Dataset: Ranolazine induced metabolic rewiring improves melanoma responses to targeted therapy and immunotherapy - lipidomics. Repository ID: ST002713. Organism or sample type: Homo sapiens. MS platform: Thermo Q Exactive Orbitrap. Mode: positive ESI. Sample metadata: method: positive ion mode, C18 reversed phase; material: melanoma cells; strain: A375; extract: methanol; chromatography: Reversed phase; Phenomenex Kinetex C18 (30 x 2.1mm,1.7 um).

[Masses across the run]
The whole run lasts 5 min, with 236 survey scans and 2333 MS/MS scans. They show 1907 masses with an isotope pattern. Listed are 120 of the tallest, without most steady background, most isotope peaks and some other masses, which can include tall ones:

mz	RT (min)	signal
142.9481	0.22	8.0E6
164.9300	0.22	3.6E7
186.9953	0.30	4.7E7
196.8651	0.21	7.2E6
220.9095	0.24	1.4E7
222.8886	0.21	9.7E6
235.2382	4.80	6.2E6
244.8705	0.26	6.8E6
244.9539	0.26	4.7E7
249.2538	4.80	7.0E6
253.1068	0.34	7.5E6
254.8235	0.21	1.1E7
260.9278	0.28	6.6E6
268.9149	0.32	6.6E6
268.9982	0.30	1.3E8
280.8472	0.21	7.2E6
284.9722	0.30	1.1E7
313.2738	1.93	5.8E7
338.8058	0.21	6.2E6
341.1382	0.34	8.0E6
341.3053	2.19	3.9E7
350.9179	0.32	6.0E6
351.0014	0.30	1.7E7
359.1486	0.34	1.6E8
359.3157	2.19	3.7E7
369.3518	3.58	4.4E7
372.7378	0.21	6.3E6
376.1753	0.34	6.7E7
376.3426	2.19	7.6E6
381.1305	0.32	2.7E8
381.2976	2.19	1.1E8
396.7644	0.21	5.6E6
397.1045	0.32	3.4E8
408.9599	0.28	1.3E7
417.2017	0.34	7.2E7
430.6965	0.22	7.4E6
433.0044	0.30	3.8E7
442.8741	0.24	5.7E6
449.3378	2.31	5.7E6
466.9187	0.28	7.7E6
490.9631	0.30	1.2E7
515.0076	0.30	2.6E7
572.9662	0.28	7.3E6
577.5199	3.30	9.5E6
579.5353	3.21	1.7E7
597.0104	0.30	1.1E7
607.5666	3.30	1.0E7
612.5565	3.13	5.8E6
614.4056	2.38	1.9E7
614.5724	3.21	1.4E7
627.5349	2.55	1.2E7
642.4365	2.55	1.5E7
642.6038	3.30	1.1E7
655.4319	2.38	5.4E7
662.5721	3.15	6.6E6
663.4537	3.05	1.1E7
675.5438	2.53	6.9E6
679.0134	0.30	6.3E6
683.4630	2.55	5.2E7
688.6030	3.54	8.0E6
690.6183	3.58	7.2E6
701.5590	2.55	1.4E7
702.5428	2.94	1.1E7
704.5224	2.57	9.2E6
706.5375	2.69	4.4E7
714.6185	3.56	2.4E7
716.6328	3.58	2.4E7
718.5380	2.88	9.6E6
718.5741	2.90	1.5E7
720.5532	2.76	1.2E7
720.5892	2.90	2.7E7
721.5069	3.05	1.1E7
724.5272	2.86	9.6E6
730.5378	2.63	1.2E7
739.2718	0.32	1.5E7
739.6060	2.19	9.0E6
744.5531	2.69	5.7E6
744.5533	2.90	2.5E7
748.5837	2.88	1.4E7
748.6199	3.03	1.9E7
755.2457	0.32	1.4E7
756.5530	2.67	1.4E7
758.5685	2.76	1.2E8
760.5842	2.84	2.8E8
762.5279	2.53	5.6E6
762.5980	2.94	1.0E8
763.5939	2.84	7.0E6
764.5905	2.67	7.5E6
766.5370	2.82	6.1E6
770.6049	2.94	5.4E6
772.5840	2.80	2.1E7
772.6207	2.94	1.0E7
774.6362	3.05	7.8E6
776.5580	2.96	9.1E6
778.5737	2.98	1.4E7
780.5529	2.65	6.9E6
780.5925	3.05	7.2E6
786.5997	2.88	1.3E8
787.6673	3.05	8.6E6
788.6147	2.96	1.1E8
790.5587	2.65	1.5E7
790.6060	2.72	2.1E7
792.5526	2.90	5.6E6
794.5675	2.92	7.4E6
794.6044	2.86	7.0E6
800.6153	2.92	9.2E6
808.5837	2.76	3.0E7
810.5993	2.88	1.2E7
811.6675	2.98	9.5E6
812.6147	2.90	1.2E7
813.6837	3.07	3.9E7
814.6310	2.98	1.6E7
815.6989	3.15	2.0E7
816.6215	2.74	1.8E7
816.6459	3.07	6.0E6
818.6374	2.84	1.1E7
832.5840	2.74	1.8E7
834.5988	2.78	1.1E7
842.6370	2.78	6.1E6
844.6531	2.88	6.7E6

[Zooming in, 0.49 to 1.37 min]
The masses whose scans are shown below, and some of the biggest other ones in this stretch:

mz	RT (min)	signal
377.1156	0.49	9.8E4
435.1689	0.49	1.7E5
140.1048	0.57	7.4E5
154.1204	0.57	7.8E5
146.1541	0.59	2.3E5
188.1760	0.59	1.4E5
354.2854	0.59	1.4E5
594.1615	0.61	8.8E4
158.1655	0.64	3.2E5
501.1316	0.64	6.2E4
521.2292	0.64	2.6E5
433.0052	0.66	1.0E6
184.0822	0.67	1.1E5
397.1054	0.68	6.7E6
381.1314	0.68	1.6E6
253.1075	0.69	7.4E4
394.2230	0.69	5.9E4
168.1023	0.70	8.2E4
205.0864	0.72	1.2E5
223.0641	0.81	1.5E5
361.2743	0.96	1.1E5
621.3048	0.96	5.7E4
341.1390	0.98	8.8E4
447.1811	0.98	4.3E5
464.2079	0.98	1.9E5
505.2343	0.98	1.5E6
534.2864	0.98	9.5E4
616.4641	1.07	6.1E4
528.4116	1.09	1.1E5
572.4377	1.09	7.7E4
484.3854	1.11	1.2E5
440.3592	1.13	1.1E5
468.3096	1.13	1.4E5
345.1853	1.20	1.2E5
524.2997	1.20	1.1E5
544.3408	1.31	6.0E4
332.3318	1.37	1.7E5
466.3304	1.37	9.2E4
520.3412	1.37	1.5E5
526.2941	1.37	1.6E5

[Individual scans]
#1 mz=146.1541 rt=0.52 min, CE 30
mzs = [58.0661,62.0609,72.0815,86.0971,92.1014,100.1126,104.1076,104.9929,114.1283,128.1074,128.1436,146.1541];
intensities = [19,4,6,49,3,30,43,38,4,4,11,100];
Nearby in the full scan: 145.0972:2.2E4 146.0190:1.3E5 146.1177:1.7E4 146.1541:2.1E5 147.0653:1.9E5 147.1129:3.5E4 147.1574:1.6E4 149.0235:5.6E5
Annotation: C8H20NO+; most likely C8H19NO as [M+H]+. No structure assigned. Estimated probability 0.89. Likely class: Organonitrogen compounds.
Candidates for C8H19NO [M+H]+, with the chance of each:
- N-ethyl-N-propylpropan-1-amine oxide, CCC[N+]([O-])(CC)CCC: 0.31
- CCCC[N+](C)([O-])CCC (in silico): 0.06
- none of these: 0.63
Fragment ions:
- 58.0661: C3H8N+ loss of C5H12O
- 62.0609: C2H8NO+ loss of C6H12
- 72.0815: C4H10N+ loss of C4H10O
- 86.0971: C5H12N+ loss of C3H8O
- 100.1126: C6H14N+ loss of C2H6O
- 104.1076: C5H14NO+ loss of C3H6
- 114.1283: C7H16N+ loss of CH4O
- 128.1436: C8H18N+ loss of H2O
- 146.1541: precursor

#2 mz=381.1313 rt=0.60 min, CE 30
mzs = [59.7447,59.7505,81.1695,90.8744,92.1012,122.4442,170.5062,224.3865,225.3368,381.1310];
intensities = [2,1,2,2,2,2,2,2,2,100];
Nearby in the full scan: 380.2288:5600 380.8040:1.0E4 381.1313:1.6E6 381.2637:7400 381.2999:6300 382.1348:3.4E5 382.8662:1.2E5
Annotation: Best ion formula, uncertain: C20H22NaO6+. Another ion of the same compound would help confirm this.

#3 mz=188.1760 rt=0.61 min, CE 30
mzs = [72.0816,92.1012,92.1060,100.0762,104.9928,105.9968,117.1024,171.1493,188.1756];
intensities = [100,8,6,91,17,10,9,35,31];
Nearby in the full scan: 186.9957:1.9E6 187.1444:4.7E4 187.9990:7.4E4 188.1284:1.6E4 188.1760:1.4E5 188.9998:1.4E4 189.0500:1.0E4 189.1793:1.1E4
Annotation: Tentatively N1-Acetylspermidine, CC(=O)NCCCNCCCCN (C9H21N3O, [M+H]+). Estimated probability 0.51.
Candidates for C9H21N3O [M+H]+, with the chance of each:
- N1-Acetylspermidine, CC(=O)NCCCNCCCCN: 0.51
- N8-Acetylspermidine, CC(=O)NCCCCNCCCN: 0.06
- none of these: 0.43
Fragment ions:
- 72.0816: C4H10N+
- 100.0762: C5H10NO+ loss of C4H12N2
- 117.1024: C5H13N2O+ loss of C4H9N
- 171.1493: C9H19N2O+ loss of NH3
- 188.1756: precursor

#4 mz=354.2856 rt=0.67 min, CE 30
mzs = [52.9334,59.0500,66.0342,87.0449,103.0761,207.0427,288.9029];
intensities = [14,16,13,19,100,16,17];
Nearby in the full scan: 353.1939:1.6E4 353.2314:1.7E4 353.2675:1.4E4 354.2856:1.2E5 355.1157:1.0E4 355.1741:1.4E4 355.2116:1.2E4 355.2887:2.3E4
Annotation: Best ion formula, uncertain: C17H40NO6+. This scan alone may not settle the call. Estimated probability 0.69.
Candidates for C17H36O6 [M+NH4]+, with the chance of each:
- CCCCCCOCCOCCOCCOCCOCCOC: 0.14
- none of these: 0.86
Fragment ions:
- 59.0500: C3H7O+
- 87.0449: C4H7O2+
- 103.0761: C5H11O2+

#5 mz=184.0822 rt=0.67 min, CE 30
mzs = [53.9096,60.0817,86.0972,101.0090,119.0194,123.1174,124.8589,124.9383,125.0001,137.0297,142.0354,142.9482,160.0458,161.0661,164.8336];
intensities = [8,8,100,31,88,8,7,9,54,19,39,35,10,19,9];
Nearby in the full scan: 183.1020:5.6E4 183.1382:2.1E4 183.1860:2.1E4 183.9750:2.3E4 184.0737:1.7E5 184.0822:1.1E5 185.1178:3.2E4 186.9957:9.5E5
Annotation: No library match. Formula: undetermined. Losses from the precursor: C3H6 to 142.0354. The spectrum may be mixed.

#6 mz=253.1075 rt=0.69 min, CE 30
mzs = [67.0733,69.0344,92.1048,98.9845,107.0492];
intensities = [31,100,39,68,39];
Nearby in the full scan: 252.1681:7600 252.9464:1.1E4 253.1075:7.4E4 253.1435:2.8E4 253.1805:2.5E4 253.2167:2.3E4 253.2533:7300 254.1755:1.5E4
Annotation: Likely CCOC(=O)C1CC(=O)C(=C(O)C2CC2)C(=O)C1 or a close isomer (C13H16O5, [M+H]+). Estimated probability 0.78. The spectrum may be mixed.
Candidates for C13H16O5 [M+H]+, with the chance of each:
- CCOC(=O)C1CC(=O)C(=C(O)C2CC2)C(=O)C1: 0.45
- OC1COC2COC(c3ccccc3)OC2C1O: 0.08
- COC1OC2COC(c3ccccc3)OC2C1O: 0.06
- none of these: 0.41
Fragment ions:
- 69.0344: C4H5O+
- 107.0492: C7H7O+

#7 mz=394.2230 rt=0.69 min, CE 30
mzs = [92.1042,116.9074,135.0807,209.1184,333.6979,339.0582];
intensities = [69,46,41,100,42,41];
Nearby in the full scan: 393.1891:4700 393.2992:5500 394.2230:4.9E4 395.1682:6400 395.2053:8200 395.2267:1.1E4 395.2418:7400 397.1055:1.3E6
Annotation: Best ion formula, uncertain: C21H32NO6+. This scan alone may not settle the call. Some main peaks are unassigned, so the spectrum may be mixed.

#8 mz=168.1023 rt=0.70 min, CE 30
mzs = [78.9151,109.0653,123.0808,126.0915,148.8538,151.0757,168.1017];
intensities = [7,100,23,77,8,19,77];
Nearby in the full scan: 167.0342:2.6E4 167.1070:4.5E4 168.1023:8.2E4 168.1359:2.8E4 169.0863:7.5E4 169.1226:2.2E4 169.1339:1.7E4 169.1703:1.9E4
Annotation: C9H14NO2+; most likely C9H13NO2 as [M+H]+. No structure assigned. Estimated probability 0.75.
Candidates, with the chance of each:
- Azaspirodecanedione, O=C1CC2(CCCC2)CC(=O)N1 as [M+H]+: 0.48
- p-Tolyl acetate, CC(=O)Oc1ccc(C)cc1 as [M+NH4]+: 0.12
- o-Tolyl acetate, CC(=O)Oc1ccccc1C as [M+NH4]+: 0.04
- none of these: 0.36
Fragment ions:
- 109.0653: C7H9O+ loss of C2H5NO
- 123.0808: C8H11O+ loss of CH3NO
- 126.0915: C7H12NO+ loss of C2H2O
- 151.0757: C9H11O2+ loss of NH3
- 168.1017: precursor

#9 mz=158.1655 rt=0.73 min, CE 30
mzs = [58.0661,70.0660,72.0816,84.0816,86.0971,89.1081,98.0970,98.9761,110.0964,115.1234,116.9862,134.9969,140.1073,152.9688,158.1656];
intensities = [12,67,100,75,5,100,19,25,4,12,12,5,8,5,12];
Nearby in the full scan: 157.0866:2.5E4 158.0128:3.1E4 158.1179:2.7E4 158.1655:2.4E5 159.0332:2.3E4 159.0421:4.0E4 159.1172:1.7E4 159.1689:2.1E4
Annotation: C8H20N3+; most likely C8H19N3 as [M+H]+. No structure assigned. Estimated probability 0.95.
Candidates for C8H19N3 [M+H]+, with the chance of each:
- NCC=CCNCCCCN (in silico): 0.15
- CNCCCNCC=CCN (in silico): 0.03
- none of these: 0.82
Fragment ions:
- 58.0661: C3H8N+
- 70.0660: C4H8N+ loss of C4H12N2
- 72.0816: C4H10N+ loss of C4H10N2
- 84.0816: C5H10N+ loss of C3H10N2
- 86.0971: C5H12N+ loss of C3H8N2
- 89.1081: C4H13N2+ loss of C4H7N
- 98.0970: C6H12N+ loss of C2H8N2
- 115.1234: C6H15N2+ loss of C2H5N
- 158.1656: precursor

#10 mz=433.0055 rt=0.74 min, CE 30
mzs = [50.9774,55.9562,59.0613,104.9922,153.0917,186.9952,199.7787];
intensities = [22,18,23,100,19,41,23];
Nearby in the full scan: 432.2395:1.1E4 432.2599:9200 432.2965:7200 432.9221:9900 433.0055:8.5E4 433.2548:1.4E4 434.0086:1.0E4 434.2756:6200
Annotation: Reads as salt cluster ion (C10H15O10Na6+). This scan alone may not settle the call. Estimated probability 0.85.

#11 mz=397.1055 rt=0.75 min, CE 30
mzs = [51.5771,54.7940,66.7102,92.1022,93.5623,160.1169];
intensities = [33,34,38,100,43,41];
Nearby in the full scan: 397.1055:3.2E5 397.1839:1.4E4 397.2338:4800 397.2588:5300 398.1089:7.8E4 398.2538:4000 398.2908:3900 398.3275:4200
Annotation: Ion formula C20H22KO6+; adduct and structure open. Another ion of the same compound would help confirm this. Some main peaks are unassigned, so the spectrum may be mixed.

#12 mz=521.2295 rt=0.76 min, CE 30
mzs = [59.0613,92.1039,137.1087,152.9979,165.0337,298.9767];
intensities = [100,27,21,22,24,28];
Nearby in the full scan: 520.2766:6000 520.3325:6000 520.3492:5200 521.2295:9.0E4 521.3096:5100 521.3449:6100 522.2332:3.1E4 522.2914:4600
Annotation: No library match. Tentative formulas, best first: C24H38N2NaO7S+, score 0.50. Top candidate: [M+Na]+ of C24H38N2O7S. Under C24H38N2NaO7S+: fragments: 152.9979 C2H5N2O4S+, 137.1087 C8H13N2+, 59.0613 C2H7N2+.

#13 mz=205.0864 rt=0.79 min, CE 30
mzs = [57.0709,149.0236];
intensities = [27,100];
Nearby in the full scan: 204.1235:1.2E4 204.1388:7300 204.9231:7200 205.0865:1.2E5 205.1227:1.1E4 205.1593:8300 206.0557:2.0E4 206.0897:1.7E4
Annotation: Ion formula C12H13O3+; adduct and structure open. Estimated probability 0.92.
Fragment ions:
- 57.0709: C4H9+
- 149.0236: C8H5O3+ loss of C4H8

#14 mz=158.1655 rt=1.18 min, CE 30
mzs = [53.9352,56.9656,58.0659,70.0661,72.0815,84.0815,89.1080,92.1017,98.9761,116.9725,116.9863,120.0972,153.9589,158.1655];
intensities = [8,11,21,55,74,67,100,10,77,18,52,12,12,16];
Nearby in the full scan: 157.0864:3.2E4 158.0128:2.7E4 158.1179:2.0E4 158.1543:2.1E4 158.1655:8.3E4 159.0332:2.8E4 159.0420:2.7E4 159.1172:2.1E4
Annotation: C8H20N3+; most likely C8H19N3 as [M+H]+. No structure assigned. Estimated probability 0.91.
Candidates for C8H19N3 [M+H]+, with the chance of each:
- N'-[3-(aziridin-1-yl)propyl]propane-1,3-diamine, NCCCNCCCN1CC1: 0.20
- NCC=CCNCCCCN (in silico): 0.12
- none of these: 0.68
Fragment ions:
- 58.0659: C3H8N+
- 70.0661: C4H8N+ loss of C4H12N2
- 72.0815: C4H10N+ loss of C4H10N2
- 84.0815: C5H10N+ loss of C3H10N2
- 89.1080: C4H13N2+ loss of C4H7N
- 158.1655: precursor

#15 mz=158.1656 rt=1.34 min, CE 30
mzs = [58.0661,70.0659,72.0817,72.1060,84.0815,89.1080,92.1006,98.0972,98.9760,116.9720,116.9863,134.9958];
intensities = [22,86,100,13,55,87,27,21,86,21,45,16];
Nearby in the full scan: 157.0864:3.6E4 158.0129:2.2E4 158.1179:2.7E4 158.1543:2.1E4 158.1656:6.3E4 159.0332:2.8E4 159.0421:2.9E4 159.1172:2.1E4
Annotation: C8H20N3+; most likely C8H19N3 as [M+H]+. No structure assigned. Estimated probability 0.92.
Candidates for C8H19N3 [M+H]+, with the chance of each:
- N'-[3-(aziridin-1-yl)propyl]propane-1,3-diamine, NCCCNCCCN1CC1: 0.20
- NCC=CCNCCCCN (in silico): 0.12
- none of these: 0.68
Fragment ions:
- 58.0661: C3H8N+
- 70.0659: C4H8N+ loss of C4H12N2
- 72.0817: C4H10N+ loss of C4H10N2
- 84.0815: C5H10N+ loss of C3H10N2
- 89.1080: C4H13N2+ loss of C4H7N
- 98.0972: C6H12N+ loss of C2H8N2

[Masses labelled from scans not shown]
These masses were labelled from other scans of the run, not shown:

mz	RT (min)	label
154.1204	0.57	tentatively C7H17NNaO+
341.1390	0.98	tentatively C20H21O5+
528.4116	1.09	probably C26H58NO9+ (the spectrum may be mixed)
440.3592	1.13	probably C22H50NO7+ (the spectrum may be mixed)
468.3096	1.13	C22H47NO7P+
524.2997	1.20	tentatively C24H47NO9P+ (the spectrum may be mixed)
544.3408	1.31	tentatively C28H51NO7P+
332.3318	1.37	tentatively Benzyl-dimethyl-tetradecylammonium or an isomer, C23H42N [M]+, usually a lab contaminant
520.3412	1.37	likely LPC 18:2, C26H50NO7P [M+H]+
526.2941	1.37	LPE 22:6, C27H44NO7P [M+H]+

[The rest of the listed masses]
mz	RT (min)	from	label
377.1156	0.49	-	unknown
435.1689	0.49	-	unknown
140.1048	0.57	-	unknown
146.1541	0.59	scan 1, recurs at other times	probably C8H19NO [M+H]+ (perhaps background, or a peak's tail)
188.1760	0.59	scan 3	tentatively N1-Acetylspermidine, C9H21N3O [M+H]+
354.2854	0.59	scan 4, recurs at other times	tentatively C17H40NO6+ (perhaps background, or a peak's tail)
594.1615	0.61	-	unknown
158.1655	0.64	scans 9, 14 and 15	probably C8H19N3 [M+H]+
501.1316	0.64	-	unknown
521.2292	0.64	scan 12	unknown
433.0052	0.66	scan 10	probably a salt cluster ion
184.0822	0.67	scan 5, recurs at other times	unknown (perhaps background, or a peak's tail)
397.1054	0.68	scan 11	probably C20H22KO6+ (the spectrum may be mixed)
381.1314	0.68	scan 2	tentatively C20H22NaO6+
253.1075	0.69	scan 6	likely CCOC(=O)C1CC(=O)C(=C(O)C2CC2)C(=O)C1 or an isomer, C13H16O5 [M+H]+ (the spectrum may be mixed)
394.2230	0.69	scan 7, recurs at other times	tentatively C21H32NO6+ (the spectrum may be mixed) (perhaps background, or a peak's tail)
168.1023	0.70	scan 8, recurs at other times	probably C9H13NO2 [M+H]+ (perhaps background, or a peak's tail)
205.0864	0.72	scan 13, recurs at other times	C12H13O3+ (perhaps background, or a peak's tail)
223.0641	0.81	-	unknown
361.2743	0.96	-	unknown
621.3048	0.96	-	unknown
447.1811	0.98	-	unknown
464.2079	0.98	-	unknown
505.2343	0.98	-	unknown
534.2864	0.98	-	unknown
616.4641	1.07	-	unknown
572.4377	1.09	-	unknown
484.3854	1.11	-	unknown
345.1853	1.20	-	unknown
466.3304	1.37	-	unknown